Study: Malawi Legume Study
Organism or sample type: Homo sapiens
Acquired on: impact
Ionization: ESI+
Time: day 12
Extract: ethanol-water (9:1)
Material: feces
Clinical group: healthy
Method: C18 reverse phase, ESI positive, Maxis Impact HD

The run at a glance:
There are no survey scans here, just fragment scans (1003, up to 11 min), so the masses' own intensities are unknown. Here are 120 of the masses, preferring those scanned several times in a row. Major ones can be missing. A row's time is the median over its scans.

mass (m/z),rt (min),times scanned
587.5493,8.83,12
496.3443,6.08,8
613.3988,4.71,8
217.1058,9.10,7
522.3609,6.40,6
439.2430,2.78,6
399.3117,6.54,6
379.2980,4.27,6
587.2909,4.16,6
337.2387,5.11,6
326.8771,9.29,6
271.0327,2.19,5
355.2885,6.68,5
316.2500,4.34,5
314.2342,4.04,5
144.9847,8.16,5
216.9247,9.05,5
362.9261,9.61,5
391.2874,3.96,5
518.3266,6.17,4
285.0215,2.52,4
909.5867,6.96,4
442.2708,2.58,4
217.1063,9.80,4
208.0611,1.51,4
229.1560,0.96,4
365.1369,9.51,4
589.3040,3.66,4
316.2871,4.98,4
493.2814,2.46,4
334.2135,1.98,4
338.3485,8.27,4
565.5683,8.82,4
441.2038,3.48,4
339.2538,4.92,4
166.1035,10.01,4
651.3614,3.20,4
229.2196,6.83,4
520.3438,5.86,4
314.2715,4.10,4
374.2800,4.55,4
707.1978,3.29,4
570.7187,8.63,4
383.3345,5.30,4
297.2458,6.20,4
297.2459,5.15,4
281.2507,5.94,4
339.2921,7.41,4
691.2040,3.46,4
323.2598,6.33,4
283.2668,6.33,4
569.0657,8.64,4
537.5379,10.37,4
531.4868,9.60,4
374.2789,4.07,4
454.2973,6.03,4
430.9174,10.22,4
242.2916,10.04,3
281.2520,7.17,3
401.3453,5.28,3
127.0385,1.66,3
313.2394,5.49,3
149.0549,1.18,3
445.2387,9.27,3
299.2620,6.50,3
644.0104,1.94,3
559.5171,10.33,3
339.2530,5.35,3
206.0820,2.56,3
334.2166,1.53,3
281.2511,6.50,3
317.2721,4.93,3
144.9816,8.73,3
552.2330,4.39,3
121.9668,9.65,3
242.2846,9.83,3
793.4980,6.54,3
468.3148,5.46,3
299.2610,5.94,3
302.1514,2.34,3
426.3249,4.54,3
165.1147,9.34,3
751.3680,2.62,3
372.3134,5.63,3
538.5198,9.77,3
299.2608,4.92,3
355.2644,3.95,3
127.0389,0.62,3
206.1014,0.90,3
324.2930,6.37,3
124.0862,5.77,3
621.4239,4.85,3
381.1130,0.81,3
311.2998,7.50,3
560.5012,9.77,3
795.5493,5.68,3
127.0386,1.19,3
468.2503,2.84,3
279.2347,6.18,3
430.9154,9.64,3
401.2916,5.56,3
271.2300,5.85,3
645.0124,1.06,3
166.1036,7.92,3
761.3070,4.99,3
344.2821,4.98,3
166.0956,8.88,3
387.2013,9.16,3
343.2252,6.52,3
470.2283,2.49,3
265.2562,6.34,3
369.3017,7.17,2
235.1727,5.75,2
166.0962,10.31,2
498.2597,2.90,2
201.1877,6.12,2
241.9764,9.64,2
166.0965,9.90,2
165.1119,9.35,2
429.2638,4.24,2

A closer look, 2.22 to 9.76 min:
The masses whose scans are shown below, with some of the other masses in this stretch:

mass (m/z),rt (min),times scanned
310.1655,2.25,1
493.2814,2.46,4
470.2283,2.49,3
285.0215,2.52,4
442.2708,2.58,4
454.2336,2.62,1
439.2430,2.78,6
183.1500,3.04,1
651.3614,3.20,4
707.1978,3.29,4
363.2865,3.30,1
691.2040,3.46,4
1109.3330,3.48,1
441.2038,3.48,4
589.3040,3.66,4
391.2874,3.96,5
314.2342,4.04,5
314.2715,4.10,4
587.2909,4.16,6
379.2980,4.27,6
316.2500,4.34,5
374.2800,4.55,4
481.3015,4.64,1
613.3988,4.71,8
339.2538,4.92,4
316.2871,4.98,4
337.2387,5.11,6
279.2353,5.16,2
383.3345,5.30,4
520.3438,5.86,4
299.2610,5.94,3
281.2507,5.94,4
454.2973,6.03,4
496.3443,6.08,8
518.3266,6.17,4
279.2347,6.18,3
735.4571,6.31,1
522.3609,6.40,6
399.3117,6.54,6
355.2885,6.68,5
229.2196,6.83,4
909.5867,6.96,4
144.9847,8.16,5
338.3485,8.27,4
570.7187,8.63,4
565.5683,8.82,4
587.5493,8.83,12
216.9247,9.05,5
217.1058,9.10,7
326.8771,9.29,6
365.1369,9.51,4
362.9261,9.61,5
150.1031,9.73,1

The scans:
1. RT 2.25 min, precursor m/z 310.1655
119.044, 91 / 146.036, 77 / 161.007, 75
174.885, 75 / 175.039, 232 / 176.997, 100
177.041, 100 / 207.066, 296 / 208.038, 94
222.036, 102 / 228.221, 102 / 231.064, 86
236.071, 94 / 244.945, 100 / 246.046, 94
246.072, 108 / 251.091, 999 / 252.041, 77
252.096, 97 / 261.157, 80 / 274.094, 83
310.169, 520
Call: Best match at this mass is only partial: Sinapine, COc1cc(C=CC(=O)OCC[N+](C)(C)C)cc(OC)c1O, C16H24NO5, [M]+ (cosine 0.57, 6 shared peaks). Formula candidates: C16H24NO5+, score 0.21. Precursor loses C3H9N to 251.091.

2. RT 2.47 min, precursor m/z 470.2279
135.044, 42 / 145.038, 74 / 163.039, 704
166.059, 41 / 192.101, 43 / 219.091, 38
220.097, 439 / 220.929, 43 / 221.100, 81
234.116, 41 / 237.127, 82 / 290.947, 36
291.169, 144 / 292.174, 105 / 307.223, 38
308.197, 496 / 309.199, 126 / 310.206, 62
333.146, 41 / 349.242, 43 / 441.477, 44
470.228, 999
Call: C25H31N3O6, [M+H]+: Di-caffeoyl-spermidine or an isomer (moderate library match). C(=CC(=O)NCCCNCCCCNC(=O)C=Cc1ccc(O)c(O)c1)c1ccc(O)c(O)c1.
Assigned peaks:
470.228 C25H32N3O6+ precursor
308.197 C16H26N3O3+
291.169 C16H23N2O3+
220.097 C12H14NO3+
163.039 C9H7O3+

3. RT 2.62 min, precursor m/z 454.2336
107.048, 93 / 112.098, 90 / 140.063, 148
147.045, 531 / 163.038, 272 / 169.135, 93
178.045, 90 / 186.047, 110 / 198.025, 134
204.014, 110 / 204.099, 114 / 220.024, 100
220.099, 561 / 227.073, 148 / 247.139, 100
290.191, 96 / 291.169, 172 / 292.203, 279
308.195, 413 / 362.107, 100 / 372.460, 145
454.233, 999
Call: C25H32N3O5+; most likely C25H31N3O5 as [M+H]+. No structure assigned.
Possible structures for C25H31N3O5 [M+H]+ (probability):
O=C(C=Cc1ccc(O)cc1)NCCCCNCCCNC(=O)C=Cc1ccc(O)c(O)c1 (in silico) (17%)
not listed (83%)
Assigned peaks:
454.233 C25H32N3O5+ precursor
308.195 C16H26N3O3+
292.203 C16H26N3O2+
291.169 C16H23N2O3+
290.191 C21H24N+
220.099 C12H14NO3+
220.024 C10H6NO5+
178.045 C4H8N3O5+
163.038 C9H7O3+
147.045 C9H7O2+
107.048 C7H7O+

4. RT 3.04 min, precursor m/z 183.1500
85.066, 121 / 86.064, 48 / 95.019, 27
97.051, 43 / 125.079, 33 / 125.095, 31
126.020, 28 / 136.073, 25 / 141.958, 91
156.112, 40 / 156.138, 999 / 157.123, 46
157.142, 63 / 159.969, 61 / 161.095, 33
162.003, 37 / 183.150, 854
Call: C10H19N2O+; most likely C10H18N2O as [M+H]+. No structure assigned.
Possible structures for C10H18N2O [M+H]+ (probability):
2-methyl-2-(oxolan-2-ylmethylamino)butanenitrile, CCC(C)(C#N)NCC1CCCO1 (4%)
2-(oxolan-2-ylmethylamino)pentanenitrile, CCCC(C#N)NCC1CCCO1 (3%)
CN(CC1CCCO1)C(C)(C)C#N (3%)
not listed (90%)
Assigned peaks:
183.150 C10H19N2O+ precursor
156.138 C9H18NO+
85.066 C5H9O+

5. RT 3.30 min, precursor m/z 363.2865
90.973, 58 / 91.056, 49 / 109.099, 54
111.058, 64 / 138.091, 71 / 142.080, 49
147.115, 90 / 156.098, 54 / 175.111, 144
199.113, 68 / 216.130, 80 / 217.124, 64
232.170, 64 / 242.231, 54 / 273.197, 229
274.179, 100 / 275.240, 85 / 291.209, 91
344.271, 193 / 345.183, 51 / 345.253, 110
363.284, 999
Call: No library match. No formula scored well.

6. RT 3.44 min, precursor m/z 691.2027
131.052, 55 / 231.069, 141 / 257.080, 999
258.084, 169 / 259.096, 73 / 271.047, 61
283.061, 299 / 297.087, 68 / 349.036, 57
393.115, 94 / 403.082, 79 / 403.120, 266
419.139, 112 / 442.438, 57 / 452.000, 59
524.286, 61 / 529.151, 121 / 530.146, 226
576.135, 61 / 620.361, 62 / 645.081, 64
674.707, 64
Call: Ion formula probably C36H35O14+.
Assigned peaks:
529.151 C30H25O9+
403.120 C24H19O6+
403.082 C23H15O7+
393.115 C26H17O4+
283.061 C16H11O5+
271.047 C11H11O8+
259.096 C15H15O4+
257.080 C15H13O4+

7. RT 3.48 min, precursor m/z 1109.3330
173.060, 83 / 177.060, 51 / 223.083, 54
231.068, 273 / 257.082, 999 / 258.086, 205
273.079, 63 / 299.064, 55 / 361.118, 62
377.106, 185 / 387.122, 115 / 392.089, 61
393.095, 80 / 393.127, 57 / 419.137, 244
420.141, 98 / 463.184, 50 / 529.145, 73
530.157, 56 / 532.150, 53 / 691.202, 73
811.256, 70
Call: Ion formula probably C50H61O28+.
Assigned peaks:
691.202 C36H35O14+
463.184 C20H31O12+
393.095 C22H17O7+
387.122 C24H19O5+
377.106 C15H21O11+
257.082 C15H13O4+
223.083 C8H15O7+
173.060 C11H9O2+

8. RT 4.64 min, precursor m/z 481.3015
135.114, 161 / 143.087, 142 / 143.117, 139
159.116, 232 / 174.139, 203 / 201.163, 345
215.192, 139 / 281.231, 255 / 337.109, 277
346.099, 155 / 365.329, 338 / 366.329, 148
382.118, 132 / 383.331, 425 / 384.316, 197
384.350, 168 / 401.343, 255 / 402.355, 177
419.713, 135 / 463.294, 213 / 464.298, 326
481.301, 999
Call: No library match. No formula scored well. Precursor loses SO3 to 401.343.

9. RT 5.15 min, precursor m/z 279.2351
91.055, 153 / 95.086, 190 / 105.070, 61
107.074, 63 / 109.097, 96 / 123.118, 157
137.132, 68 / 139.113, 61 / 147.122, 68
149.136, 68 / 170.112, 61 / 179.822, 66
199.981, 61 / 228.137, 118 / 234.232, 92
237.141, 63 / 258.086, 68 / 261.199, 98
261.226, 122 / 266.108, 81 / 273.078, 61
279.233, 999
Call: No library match. No formula scored well. Low-mass fragments fit 139.113 C9H15O+, 123.118 C9H15+.

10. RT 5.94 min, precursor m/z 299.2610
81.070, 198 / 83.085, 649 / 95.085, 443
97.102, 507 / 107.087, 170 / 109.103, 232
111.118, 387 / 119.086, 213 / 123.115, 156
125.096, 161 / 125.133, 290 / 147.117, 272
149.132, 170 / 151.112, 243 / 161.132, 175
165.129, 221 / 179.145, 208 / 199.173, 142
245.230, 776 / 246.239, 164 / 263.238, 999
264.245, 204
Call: Composition C18H35O3+; not identified further.
Assigned peaks:
263.238 C18H31O+
161.132 C12H17+
151.112 C10H15O+
149.132 C11H17+
147.117 C11H15+
125.133 C9H17+
125.096 C8H13O+
119.086 C9H11+
111.118 C8H15+
107.087 C8H11+
97.102 C7H13+
95.085 C7H11+
83.085 C6H11+
81.070 C6H9+

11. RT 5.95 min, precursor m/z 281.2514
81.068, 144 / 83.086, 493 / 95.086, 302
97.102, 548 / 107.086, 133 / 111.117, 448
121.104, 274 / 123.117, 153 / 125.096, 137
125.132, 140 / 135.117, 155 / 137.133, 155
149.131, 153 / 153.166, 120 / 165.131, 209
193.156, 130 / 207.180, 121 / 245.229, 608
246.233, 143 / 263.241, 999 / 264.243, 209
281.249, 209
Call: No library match. No formula scored well. Precursor loses H2O to 263.241, 2 H2O to 245.229.

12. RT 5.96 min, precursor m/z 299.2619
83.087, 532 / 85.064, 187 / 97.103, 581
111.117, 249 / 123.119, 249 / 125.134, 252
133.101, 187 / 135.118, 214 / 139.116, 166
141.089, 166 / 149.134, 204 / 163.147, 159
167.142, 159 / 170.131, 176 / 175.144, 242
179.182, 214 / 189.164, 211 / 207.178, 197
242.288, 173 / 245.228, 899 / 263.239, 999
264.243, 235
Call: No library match. No formula scored well. Precursor loses 2 H2O to 263.239.

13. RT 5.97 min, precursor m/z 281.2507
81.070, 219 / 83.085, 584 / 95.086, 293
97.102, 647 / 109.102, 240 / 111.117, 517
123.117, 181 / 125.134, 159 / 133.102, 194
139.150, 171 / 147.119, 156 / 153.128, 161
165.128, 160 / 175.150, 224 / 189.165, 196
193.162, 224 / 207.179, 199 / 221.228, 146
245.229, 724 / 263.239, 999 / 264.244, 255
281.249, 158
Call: Composition C18H33O2+; not identified further.

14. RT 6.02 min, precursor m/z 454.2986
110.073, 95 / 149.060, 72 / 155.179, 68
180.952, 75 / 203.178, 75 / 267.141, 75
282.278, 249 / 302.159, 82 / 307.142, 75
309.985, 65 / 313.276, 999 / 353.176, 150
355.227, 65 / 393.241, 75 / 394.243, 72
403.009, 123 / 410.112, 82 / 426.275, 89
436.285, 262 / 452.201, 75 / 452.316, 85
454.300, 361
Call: Ion formula probably C28H40NO4+. This scan alone may not settle the call.

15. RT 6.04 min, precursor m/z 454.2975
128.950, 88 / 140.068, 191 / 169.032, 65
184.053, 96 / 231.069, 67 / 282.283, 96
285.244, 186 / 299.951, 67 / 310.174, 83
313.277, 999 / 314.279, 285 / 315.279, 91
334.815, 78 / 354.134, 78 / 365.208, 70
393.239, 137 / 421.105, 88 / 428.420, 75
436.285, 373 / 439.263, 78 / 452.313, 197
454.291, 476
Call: Ion formula probably C28H40NO4+. This scan alone may not settle the call.
Assigned peaks:
454.291 C28H40NO4+ precursor
436.285 C28H38NO3+
393.239 C26H33O3+
365.208 C24H29O3+
285.244 C17H33O3+

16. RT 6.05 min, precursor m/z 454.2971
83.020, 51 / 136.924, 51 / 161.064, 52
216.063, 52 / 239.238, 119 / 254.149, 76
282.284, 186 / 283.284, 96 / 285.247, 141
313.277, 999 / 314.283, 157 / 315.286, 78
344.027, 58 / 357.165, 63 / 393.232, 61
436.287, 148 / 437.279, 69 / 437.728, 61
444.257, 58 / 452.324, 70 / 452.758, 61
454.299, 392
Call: Composition C21H45NO7P+; not identified further. This scan alone may not settle the call.

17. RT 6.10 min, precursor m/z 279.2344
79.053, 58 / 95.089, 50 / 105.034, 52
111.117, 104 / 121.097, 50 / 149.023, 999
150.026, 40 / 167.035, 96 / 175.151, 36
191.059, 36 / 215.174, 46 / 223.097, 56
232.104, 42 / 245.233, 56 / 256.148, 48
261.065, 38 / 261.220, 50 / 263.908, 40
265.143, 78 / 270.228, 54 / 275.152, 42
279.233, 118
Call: Composition C18H31O2+; not identified further. This scan alone may not settle the call. Much of the strong signal is not assigned to this ion.

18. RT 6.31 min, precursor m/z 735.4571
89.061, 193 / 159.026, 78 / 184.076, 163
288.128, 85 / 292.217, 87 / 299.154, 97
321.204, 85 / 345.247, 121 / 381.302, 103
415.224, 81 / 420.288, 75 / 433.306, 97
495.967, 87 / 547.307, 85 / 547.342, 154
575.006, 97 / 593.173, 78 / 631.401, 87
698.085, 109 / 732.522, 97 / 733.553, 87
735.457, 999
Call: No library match. No formula scored well. Low-mass fragments fit 89.061 C4H9O2+. Commonly read as 89.061 (polyethylene glycol unit), though other structures fit.

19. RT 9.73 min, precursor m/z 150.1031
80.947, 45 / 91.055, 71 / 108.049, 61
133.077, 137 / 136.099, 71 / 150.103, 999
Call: C8H12N3+; most likely C8H11N3 as [M+H]+. No structure assigned.
Possible structures for C8H11N3 [M+H]+ (probability):
2-(4-methylphenyl)guanidine, Cc1ccc(N=C(N)N)cc1 (7%)
4-methyl-2,3-dihydro-1H-benzimidazol-2-amine, Cc1cccc2c1NC(N)N2 (5%)
1,2,3,4-tetrahydrocinnolin-3-amine, NC1Cc2ccccc2NN1 (3%)
not listed (85%)
Assigned peaks:
150.103 C8H12N3+ precursor
133.077 C8H9N2+
91.055 C7H7+

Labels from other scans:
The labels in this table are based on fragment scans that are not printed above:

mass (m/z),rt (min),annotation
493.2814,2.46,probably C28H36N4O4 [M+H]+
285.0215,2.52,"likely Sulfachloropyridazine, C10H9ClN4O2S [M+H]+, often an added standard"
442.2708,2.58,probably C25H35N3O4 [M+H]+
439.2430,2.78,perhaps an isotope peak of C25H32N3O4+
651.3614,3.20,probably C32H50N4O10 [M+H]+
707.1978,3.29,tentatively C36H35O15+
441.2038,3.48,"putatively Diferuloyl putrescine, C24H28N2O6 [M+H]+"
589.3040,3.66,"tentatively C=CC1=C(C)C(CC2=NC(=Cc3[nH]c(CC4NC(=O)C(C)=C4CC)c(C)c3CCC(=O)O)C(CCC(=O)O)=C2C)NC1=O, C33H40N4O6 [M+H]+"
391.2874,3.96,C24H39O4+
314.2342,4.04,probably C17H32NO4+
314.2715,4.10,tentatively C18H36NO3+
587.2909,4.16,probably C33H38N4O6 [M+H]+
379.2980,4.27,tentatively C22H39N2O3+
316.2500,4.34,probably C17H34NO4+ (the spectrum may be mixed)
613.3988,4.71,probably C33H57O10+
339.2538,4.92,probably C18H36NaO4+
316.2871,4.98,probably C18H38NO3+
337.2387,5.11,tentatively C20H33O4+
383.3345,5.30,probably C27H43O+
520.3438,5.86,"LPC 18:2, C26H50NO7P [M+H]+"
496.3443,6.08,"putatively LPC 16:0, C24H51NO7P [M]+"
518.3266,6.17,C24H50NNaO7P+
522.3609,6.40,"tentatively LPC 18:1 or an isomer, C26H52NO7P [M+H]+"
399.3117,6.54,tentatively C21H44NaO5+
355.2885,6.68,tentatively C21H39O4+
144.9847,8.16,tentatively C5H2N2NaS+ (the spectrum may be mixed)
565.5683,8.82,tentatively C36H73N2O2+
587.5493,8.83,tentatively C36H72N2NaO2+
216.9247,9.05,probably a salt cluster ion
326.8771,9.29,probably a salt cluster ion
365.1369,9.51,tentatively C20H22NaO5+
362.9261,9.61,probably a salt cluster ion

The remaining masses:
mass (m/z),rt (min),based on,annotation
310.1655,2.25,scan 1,unassigned
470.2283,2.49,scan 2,"tentatively Di-caffeoyl-spermidine or an isomer, C25H31N3O6 [M+H]+"
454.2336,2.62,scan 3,probably C25H31N3O5 [M+H]+
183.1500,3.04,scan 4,probably C10H18N2O [M+H]+
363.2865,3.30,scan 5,unassigned
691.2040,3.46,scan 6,tentatively C36H35O14+
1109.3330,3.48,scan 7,tentatively C50H61O28+
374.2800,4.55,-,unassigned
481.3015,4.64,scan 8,unassigned
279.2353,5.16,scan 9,unassigned
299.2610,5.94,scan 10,C18H35O3+
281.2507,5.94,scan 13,probably C18H33O2+
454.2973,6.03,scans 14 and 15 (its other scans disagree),tentatively C28H40NO4+
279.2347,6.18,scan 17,probably C18H31O2+ (the spectrum may be mixed)
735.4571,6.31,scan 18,unassigned
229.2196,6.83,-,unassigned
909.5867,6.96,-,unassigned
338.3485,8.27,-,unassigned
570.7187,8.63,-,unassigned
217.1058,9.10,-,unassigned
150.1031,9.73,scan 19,probably C8H11N3 [M+H]+